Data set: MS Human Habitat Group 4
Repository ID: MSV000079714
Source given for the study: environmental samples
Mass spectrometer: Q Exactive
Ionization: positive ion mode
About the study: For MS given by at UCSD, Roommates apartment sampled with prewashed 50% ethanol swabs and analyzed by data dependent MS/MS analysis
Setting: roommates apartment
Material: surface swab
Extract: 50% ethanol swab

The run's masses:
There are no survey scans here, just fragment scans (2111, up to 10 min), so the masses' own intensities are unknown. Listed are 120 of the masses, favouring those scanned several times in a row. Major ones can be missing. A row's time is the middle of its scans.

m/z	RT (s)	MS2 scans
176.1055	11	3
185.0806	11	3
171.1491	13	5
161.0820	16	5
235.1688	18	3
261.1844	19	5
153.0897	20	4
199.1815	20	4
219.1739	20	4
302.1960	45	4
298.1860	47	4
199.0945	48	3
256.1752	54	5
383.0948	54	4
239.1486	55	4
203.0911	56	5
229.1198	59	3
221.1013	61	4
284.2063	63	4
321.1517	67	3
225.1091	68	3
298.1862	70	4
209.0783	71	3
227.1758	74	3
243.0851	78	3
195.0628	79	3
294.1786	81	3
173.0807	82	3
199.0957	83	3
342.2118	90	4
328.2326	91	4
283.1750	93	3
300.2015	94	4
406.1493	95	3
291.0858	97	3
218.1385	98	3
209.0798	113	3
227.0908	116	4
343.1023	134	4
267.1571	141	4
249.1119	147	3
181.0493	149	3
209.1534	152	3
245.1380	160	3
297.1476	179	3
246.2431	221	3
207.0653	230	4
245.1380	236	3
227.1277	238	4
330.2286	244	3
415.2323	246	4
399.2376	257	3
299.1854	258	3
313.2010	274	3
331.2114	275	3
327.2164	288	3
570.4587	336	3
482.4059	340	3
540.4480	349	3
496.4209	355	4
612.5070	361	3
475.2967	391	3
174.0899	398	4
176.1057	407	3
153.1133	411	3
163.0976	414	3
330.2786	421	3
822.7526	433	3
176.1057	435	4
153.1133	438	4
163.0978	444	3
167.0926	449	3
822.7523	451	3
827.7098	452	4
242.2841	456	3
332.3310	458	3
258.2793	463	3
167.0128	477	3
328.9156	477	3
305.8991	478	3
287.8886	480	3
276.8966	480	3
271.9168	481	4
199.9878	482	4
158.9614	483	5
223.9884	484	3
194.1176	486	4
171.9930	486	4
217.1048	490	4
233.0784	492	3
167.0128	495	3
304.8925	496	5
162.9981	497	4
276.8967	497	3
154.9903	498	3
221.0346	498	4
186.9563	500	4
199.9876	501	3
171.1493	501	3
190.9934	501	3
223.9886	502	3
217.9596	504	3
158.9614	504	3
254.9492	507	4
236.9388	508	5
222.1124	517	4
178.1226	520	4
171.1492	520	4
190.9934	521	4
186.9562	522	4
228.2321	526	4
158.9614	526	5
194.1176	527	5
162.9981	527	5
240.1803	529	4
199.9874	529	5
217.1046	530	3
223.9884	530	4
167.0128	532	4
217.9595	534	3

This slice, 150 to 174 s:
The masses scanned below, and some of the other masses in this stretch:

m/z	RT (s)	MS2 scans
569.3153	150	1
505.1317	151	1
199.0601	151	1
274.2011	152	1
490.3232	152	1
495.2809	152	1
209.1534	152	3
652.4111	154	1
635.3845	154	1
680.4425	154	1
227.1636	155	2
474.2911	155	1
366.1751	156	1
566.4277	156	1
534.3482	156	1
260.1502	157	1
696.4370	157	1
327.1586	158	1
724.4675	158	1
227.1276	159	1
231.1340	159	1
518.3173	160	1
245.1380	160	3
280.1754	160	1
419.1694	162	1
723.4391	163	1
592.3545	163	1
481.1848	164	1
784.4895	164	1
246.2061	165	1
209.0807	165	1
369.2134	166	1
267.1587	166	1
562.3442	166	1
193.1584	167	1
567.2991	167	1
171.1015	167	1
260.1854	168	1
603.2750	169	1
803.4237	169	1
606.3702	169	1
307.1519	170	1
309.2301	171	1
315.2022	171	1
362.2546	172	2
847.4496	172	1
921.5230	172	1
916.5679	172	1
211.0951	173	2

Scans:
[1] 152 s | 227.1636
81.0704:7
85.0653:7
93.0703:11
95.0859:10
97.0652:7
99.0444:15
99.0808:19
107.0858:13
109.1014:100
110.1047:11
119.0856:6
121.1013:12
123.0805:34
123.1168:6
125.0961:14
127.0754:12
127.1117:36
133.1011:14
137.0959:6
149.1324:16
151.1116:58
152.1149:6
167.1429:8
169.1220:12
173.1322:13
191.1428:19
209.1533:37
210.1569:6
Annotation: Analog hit: 7-methylidene-10-oxo-4-propan-2-ylundec-5-enoic acid | C=C(C=CC(CCC(=O)O)C(C)C)CCC(C)=O | [M+H]+ | delta -26.0157 | -C2H2. Ion C13H23O3+, neutral C13H22O3. The link is tentative.
Annotated peaks:
  81.0704: C6H9+
  85.0653: C5H9O+
  93.0703: C7H9+
  95.0859: C7H11+
  97.0652: C6H9O+
  99.0444: C5H7O2+
  107.0858: C8H11+
  109.1014: C8H13+
  119.0856: C9H11+
  121.1013: C9H13+
  123.0805: C8H11O+
  123.1168: C9H15+
  127.0754: C7H11O2+
  127.1117: C8H15O+
  137.0959: C9H13O+
  149.1324: C11H17+
  151.1116: C10H15O+
  167.1429: C11H19O+
  169.1220: C10H17O2+
  173.1322: C13H17+
  191.1428: C13H19O+
  209.1533: C13H21O2+

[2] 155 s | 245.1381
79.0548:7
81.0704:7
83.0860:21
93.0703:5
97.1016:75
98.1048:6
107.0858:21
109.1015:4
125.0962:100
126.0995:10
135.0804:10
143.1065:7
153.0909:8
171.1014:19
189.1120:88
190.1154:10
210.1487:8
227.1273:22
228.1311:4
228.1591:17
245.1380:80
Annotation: Composition C12H21O5+; not identified further.
Annotated peaks:
  79.0548: C6H7+
  81.0704: C6H9+
  83.0860: C6H11+
  93.0703: C7H9+
  97.1016: C7H13+
  107.0858: C8H11+
  125.0962: C8H13O+
  135.0804: C9H11O+
  143.1065: C8H15O2+
  153.0909: C9H13O2+
  171.1014: C9H15O3+
  189.1120: C9H17O4+
  227.1273: C12H19O4+
  245.1380: C12H21O5+ (precursor)

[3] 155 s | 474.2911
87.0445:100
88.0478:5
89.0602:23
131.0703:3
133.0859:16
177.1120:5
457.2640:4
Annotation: C20H44NO11+; most likely C20H40O11 as [M+NH4]+. No structure assigned. Likely class: Organooxygen compounds.
Chance of each structure for C20H40O11 [M+NH4]+:
  CC(=O)OCCOCCOCCOCCOCCOCCOCCOCCOCCO (in silico), p=0.23
  none of these, p=0.77
Annotated peaks:
  87.0445: C4H7O2+
  89.0602: C4H9O2+
  177.1120: C8H17O4+

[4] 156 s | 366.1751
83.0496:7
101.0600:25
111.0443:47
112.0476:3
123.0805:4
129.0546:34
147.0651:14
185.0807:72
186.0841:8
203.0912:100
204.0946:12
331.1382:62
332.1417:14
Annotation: C15H28NO9+; most likely C15H24O9 as [M+NH4]+. No structure assigned.
Chance of each structure for C15H24O9 [M+NH4]+:
  O=C(O)CCCCC(=O)OCC(CO)OC(=O)CCCCC(=O)O, p=0.30
  O=C(O)CCCCC(=O)OCC(O)COC(=O)CCCCC(=O)O (in silico), p=0.10
  none of these, p=0.60
Annotated peaks:
  83.0496: C5H7O+
  101.0600: C5H9O2+
  111.0443: C6H7O2+
  129.0546: C6H9O3+
  147.0651: C6H11O4+
  185.0807: C9H13O4+
  203.0912: C9H15O5+
  331.1382: C15H23O8+

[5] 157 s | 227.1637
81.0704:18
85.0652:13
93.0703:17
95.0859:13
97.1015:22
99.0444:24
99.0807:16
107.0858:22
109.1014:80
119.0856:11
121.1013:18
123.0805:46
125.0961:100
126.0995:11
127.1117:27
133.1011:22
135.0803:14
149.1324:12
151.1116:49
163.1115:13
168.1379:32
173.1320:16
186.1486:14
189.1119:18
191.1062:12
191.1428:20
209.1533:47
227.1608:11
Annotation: Composition C13H23O3+; not identified further.
Annotated peaks:
  81.0704: C6H9+
  85.0652: C5H9O+
  93.0703: C7H9+
  95.0859: C7H11+
  97.1015: C7H13+
  99.0444: C5H7O2+
  99.0807: C6H11O+
  107.0858: C8H11+
  109.1014: C8H13+
  119.0856: C9H11+
  121.1013: C9H13+
  123.0805: C8H11O+
  125.0961: C8H13O+
  127.1117: C8H15O+
  149.1324: C11H17+
  151.1116: C10H15O+
  163.1115: C11H15O+
  173.1320: C13H17+
  191.1428: C13H19O+
  209.1533: C13H21O2+

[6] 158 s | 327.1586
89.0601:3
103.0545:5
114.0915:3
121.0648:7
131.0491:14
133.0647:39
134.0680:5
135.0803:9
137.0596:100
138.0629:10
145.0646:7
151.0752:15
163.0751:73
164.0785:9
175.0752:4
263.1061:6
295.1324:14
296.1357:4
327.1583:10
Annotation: Composition C20H23O4+; not identified further.
Annotated peaks:
  103.0545: C8H7+
  121.0648: C8H9O+
  131.0491: C9H7O+
  133.0647: C9H9O+
  135.0803: C9H11O+
  137.0596: C8H9O2+
  145.0646: C10H9O+
  151.0752: C9H11O2+
  163.0751: C10H11O2+
  263.1061: C18H15O2+
  295.1324: C19H19O3+
  327.1583: C20H23O4+ (precursor)

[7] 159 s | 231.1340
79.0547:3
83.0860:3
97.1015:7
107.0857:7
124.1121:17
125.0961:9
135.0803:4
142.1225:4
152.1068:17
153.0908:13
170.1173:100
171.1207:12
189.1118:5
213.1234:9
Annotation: C10H19N2O4+; most likely C10H18N2O4 as [M+H]+. No structure assigned.
Chance of each structure for C10H18N2O4 [M+H]+:
  NC(=O)NC(=O)CCCCCCCC(=O)O (in silico), p=0.22
  none of these, p=0.78
Annotated peaks:
  97.1015: C7H13+
  107.0857: C8H11+
  124.1121: C8H14N+
  125.0961: C8H13O+
  135.0803: C9H11O+
  152.1068: C9H14NO+
  153.0908: C9H13O2+
  170.1173: C9H16NO2+
  189.1118: C9H17O4+
  213.1234: C10H17N2O3+

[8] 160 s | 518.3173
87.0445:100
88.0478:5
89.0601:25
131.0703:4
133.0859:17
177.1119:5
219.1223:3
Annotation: Level 3: related to the [M+NH4]+ ion of undecaethylene glycol, OCCOCCOCCOCCOCCOCCOCCOCCOCCOCCOCCO, with -H2 (-2.0157 Da). That gives C22H44O12 ([M+NH4]+). The scaffold is a hypothesis.
Annotated peaks:
  87.0445: C4H7O2+
  89.0601: C4H9O2+
  131.0703: C6H11O3+
  177.1119: C8H17O4+
  219.1223: C10H19O5+

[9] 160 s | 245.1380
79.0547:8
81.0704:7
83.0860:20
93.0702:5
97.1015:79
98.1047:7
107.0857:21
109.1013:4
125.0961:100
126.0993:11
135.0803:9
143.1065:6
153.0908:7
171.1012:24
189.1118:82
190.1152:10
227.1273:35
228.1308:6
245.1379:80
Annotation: Composition C12H21O5+; not identified further.
Annotated peaks:
  79.0547: C6H7+
  81.0704: C6H9+
  83.0860: C6H11+
  93.0702: C7H9+
  97.1015: C7H13+
  107.0857: C8H11+
  109.1013: C8H13+
  125.0961: C8H13O+
  135.0803: C9H11O+
  143.1065: C8H15O2+
  153.0908: C9H13O2+
  171.1012: C9H15O3+
  189.1118: C9H17O4+
  227.1273: C12H19O4+
  245.1379: C12H21O5+ (precursor)

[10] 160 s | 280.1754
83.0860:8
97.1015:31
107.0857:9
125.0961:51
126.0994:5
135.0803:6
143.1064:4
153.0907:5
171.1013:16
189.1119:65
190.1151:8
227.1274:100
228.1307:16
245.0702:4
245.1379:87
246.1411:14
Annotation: C12H26NO6+; most likely C12H22O6 as [M+NH4]+. No structure assigned.
Annotated peaks:
  83.0860: C6H11+
  97.1015: C7H13+
  107.0857: C8H11+
  125.0961: C8H13O+
  135.0803: C9H11O+
  153.0907: C9H13O2+
  171.1013: C9H15O3+
  189.1119: C9H17O4+
  227.1274: C12H19O4+
  245.1379: C12H21O5+

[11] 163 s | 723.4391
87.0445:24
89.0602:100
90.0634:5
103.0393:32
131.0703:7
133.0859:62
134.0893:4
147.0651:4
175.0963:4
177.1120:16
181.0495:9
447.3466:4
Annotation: C32H66O17, seen as [M+H]+; assigned to HO-PEG16-OH, OCCOCCOCCOCCOCCOCCOCCOCCOCCOCCOCCOCCOCCOCCOCCOCCO. Likely class: Organooxygen compounds.
Chance of each structure for C32H66O17 [M+H]+:
  HO-PEG16-OH, OCCOCCOCCOCCOCCOCCOCCOCCOCCOCCOCCOCCOCCOCCOCCOCCO, p=0.92
  none of these, p=0.08
Annotated peaks:
  87.0445: C4H7O2+
  89.0602: C4H9O2+ from *CCOCCO
  103.0393: C4H7O3+
  131.0703: C6H11O3+
  177.1120: C8H17O4+ from *CCOCCOCCOCCO
  181.0495: C9H9O4+

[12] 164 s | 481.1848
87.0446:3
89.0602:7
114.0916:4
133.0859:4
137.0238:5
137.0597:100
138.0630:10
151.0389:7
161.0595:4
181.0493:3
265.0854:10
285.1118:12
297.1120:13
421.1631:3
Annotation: C27H29O8+; most likely C27H28O8 as [M+H]+. No structure assigned.
Annotated peaks:
  137.0238: C7H5O3+
  137.0597: C8H9O2+
  151.0389: C8H7O3+
  265.0854: C17H13O3+
  285.1118: C17H17O4+
  297.1120: C18H17O4+

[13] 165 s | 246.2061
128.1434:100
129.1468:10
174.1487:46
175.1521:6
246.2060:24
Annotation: C13H28NO3+; most likely C13H27NO3 as [M+H]+. No structure assigned. Likely class: Carboxylic acids and derivatives.
Annotated peaks:
  128.1434: C8H18N+
  174.1487: C9H20NO2+
  246.2060: C13H28NO3+ (precursor)

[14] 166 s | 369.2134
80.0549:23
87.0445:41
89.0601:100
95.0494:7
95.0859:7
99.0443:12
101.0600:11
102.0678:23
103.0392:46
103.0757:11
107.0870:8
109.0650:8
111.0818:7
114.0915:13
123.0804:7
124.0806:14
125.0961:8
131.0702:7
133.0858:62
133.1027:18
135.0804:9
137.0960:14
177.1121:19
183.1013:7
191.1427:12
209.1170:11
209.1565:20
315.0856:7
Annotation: By mass alone: 125.0961 C8H13O+, 123.0804 C8H11O+, 114.0915 C6H12NO+, 109.0650 C7H9O+, 103.0757 C5H11O2+, 103.0392 C4H7O3+, 101.0600 C5H9O2+, 99.0443 C5H7O2+, 95.0859 C7H11+, 95.0494 C6H7O+, 89.0601 C4H9O2+, 87.0445 C4H7O2+.

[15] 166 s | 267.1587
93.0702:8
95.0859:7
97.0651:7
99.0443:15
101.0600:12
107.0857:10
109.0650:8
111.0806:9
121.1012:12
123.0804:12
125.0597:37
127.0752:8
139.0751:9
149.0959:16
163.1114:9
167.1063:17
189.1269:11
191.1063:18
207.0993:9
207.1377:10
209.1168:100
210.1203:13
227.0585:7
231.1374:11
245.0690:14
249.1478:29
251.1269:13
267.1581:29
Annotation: Composition C15H23O4+; not identified further.
Annotated peaks:
  93.0702: C7H9+
  95.0859: C7H11+
  97.0651: C6H9O+
  99.0443: C5H7O2+
  101.0600: C5H9O2+
  107.0857: C8H11+
  109.0650: C7H9O+
  111.0806: C7H11O+
  121.1012: C9H13+
  123.0804: C8H11O+
  125.0597: C7H9O2+
  127.0752: C7H11O2+
  139.0751: C8H11O2+
  149.0959: C10H13O+
  163.1114: C11H15O+
  167.1063: C10H15O2+
  189.1269: C13H17O+
  191.1063: C12H15O2+
  207.1377: C13H19O2+
  209.1168: C12H17O3+
  231.1374: C15H19O2+
  249.1478: C15H21O3+
  267.1581: C15H23O4+ (precursor)

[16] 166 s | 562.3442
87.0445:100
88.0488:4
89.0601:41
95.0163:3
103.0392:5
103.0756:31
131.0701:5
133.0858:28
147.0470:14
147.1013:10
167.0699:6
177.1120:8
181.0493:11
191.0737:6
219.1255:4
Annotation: C24H52NO13+; most likely C24H48O13 as [M+NH4]+. No structure assigned. Likely class: Organooxygen compounds.
Chance of each structure for C24H48O13 [M+NH4]+:
  CC(=O)OCCOCCOCCOCCOCCOCCOCCOCCOCCOCCOCCO (in silico), p=0.22
  none of these, p=0.78
Annotated peaks:
  87.0445: C4H7O2+
  89.0601: C4H9O2+
  103.0392: C4H7O3+
  103.0756: C5H11O2+
  131.0701: C6H11O3+
  147.1013: C7H15O3+
  167.0699: C9H11O3+
  177.1120: C8H17O4+
  181.0493: C9H9O4+

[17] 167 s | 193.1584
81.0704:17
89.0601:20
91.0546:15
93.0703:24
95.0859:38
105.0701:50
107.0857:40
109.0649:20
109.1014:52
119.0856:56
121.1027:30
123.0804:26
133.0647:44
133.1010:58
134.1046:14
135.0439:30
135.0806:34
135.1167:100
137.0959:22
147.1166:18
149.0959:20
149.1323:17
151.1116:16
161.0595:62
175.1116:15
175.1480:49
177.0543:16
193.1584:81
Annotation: C13H21O+; most likely C13H20O as [M+H]+. No structure assigned.
Chance of each structure for C13H20O [M+H]+:
  Ionone, CC(=O)C=CC1C(C)=CCCC1(C)C, p=0.05
  1-(3-methyl-6-prop-1-en-2-ylcyclohex-2-en-1-yl)propan-2-one, C=C(C)C1CCC(C)=CC1CC(C)=O, p=0.05
  pseudoionone, CC(=O)C=CC=C(C)CCC=C(C)C, p=0.04
  none of these, p=0.86
Annotated peaks:
  81.0704: C6H9+
  91.0546: C7H7+
  93.0703: C7H9+
  95.0859: C7H11+
  105.0701: C8H9+
  107.0857: C8H11+
  109.0649: C7H9O+
  109.1014: C8H13+
  119.0856: C9H11+
  123.0804: C8H11O+
  135.0806: C9H11O+
  135.1167: C10H15+
  137.0959: C9H13O+
  147.1166: C11H15+
  149.0959: C10H13O+
  149.1323: C11H17+
  151.1116: C10H15O+
  175.1480: C13H19+
  193.1584: C13H21O+ (precursor)

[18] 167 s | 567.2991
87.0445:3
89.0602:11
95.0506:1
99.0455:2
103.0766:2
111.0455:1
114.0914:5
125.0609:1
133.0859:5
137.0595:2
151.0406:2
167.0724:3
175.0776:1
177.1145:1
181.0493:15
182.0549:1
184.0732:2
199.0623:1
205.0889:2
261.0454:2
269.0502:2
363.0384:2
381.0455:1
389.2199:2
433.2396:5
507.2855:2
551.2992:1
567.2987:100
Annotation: Elutes with scan 16, and the two masses fit one molecule, C24H48O13, as [M+NH4]+ there and [M+Na]+ here. So this ion is probably C24H48NaO13+.
Annotated peaks:
  87.0445: C4H7O2+
  89.0602: C4H9O2+
  137.0595: C8H9O2+
  181.0493: C9H9O4+
  261.0454: C6H13O11+
  269.0502: C8H13O10+
  433.2396: C19H38NaO9+
  567.2987: C24H48NaO13+ (precursor)

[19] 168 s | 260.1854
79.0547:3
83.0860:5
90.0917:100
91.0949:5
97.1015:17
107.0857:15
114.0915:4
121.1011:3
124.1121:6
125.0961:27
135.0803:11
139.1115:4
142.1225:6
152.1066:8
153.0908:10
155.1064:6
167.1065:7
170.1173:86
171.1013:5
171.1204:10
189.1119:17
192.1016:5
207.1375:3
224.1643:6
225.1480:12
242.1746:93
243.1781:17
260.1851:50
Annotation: Composition C13H26NO4+; not identified further.
Annotated peaks:
  83.0860: C6H11+
  90.0917: C4H12NO+
  97.1015: C7H13+
  107.0857: C8H11+
  114.0915: C6H12NO+
  124.1121: C8H14N+
  125.0961: C8H13O+
  135.0803: C9H11O+
  142.1225: C8H16NO+
  155.1064: C9H15O2+
  167.1065: C10H15O2+
  170.1173: C9H16NO2+
  171.1013: C9H15O3+
  189.1119: C9H17O4+
  224.1643: C13H22NO2+
  225.1480: C13H21O3+
  242.1746: C13H24NO3+
  260.1851: C13H26NO4+ (precursor)

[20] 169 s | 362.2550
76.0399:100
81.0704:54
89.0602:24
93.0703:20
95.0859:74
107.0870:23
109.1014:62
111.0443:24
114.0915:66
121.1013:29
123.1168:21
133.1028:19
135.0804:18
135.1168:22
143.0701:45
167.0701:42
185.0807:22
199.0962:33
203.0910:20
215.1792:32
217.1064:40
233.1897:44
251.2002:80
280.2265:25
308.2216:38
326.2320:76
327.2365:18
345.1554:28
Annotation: C18H36NO6+; most likely C18H35NO6 as [M+H]+. No structure assigned.
Chance of each structure for C18H35NO6 [M+H]+:
  O=C(O)CNC(=O)CCCCCCCC(O)C(O)CCCCCCO (in silico), p=0.18
  none of these, p=0.82
Annotated peaks:
  76.0399: C2H6NO2+
  81.0704: C6H9+
  89.0602: C4H9O2+
  93.0703: C7H9+
  95.0859: C7H11+
  109.1014: C8H13+
  111.0443: C6H7O2+
  114.0915: C6H12NO+
  121.1013: C9H13+
  123.1168: C9H15+
  135.0804: C9H11O+
  135.1168: C10H15+
  143.0701: C7H11O3+
  167.0701: C9H11O3+
  185.0807: C9H13O4+
  199.0962: C10H15O4+
  203.0910: C9H15O5+
  215.1792: C16H23+
  217.1064: C10H17O5+
  233.1897: C16H25O+
  251.2002: C16H27O2+
  280.2265: C17H30NO2+
  308.2216: C18H30NO3+
  326.2320: C18H32NO4+

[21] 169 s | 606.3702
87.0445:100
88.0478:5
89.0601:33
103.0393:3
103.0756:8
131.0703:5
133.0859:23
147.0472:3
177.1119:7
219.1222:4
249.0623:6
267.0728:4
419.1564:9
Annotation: C26H56NO14+; most likely C26H52O14 as [M+NH4]+. No structure assigned. Likely class: Carboxylic acids and derivatives.
Chance of each structure for C26H52O14 [M+NH4]+:
  CC(=O)OCCOCCOCCOCCOCCOCCOCCOCCOCCOCCOCCOCCO (in silico), p=0.23
  none of these, p=0.77
Annotated peaks:
  87.0445: C4H7O2+
  89.0601: C4H9O2+
  103.0756: C5H11O2+
  131.0703: C6H11O3+
  177.1119: C8H17O4+

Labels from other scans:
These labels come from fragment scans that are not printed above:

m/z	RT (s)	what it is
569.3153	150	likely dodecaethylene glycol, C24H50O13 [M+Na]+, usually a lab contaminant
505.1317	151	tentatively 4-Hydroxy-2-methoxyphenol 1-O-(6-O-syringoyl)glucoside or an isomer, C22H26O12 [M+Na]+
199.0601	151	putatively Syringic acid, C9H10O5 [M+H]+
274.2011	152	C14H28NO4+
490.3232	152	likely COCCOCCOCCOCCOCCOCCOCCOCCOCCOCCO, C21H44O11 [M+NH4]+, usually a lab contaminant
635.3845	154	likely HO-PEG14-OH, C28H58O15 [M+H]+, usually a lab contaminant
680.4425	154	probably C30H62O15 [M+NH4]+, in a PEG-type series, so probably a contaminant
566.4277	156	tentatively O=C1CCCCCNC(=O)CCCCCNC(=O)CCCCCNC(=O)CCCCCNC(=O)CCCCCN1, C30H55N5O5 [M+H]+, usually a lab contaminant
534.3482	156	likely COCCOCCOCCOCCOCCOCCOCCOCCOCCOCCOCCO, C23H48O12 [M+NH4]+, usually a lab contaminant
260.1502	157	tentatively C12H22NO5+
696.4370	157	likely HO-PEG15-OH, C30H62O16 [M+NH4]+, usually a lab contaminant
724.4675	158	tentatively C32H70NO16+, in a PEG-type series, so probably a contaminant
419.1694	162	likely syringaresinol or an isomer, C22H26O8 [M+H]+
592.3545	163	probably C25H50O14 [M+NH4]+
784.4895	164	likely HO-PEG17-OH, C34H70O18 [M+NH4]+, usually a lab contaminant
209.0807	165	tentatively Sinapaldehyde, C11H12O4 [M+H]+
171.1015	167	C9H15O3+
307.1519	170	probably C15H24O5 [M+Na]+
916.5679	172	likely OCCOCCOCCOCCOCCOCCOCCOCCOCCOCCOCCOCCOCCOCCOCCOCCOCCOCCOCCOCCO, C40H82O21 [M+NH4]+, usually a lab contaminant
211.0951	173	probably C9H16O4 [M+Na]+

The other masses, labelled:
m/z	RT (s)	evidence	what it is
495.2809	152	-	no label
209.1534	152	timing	probably [M+H-H2O]+ of the molecule that gives 227.1636 (C13H22O3)
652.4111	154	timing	probably [M+NH4]+ of the molecule that gives 635.3845 (likely HO-PEG14-OH), usually a lab contaminant
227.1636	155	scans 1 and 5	probably C13H22O3 [M+H]+
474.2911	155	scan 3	probably C20H40O11 [M+NH4]+, in a PEG-type series, so probably a contaminant
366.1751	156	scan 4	probably C15H24O9 [M+NH4]+
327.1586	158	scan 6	C20H23O4+
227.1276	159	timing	probably [M+H-2H2O]+ of the molecule that gives 280.1754 (C12H22O6)
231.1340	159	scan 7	probably C10H18N2O4 [M+H]+
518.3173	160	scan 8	probably C22H44O12 [M+NH4]+, in a PEG-type series, so probably a contaminant
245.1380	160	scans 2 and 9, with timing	probably [M+H-H2O]+ of the molecule that gives 280.1754 (C12H22O6)
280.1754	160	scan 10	probably C12H22O6 [M+NH4]+
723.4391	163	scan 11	HO-PEG16-OH, C32H66O17 [M+H]+, usually a lab contaminant
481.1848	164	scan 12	probably C27H28O8 [M+H]+
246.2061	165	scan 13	probably C13H27NO3 [M+H]+
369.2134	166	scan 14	no label
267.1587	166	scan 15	C15H23O4+
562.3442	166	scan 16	probably C24H48O13 [M+NH4]+, in a PEG-type series, so probably a contaminant
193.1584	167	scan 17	probably C13H20O [M+H]+
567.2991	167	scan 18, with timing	probably [M+Na]+ of the molecule that gives 562.3442 (C24H48O13), in a PEG-type series, so probably a contaminant
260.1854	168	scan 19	C13H26NO4+
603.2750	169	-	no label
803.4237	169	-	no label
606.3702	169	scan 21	probably C26H52O14 [M+NH4]+, in a PEG-type series, so probably a contaminant
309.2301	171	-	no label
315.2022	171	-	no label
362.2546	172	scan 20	probably C18H35NO6 [M+H]+
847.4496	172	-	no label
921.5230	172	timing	probably [M+Na]+ of the molecule that gives 916.5679 (C40H82O21), usually a lab contaminant

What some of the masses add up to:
- At 154 s, 2 masses probably come from one molecule, likely HO-PEG14-OH (C28H58O15), usually a lab contaminant: 635.3845 [M+H]+ and 652.4111 [M+NH4]+.
- At 155 s, 2 masses probably come from one molecule, C13H22O3: 227.1636 [M+H]+ and 209.1534 [M+H-H2O]+.
- At 160 s, 3 masses probably come from one molecule, C12H22O6: 280.1754 [M+NH4]+, 245.1380 [M+H-H2O]+ and 227.1276 [M+H-2H2O]+.
- At 166 s, 2 masses probably come from one molecule, C24H48O13, in a PEG-type series, so probably a contaminant: 562.3442 [M+NH4]+ and 567.2991 [M+Na]+.
- At 172 s, 2 masses probably come from one molecule, likely OCCOCCOCCOCCOCCOCCOCCOCCOCCOCCOCCOCCOCCOCCOCCOCCOCCOCCOCCOCCO (C40H82O21), usually a lab contaminant: 916.5679 [M+NH4]+ and 921.5230 [M+Na]+.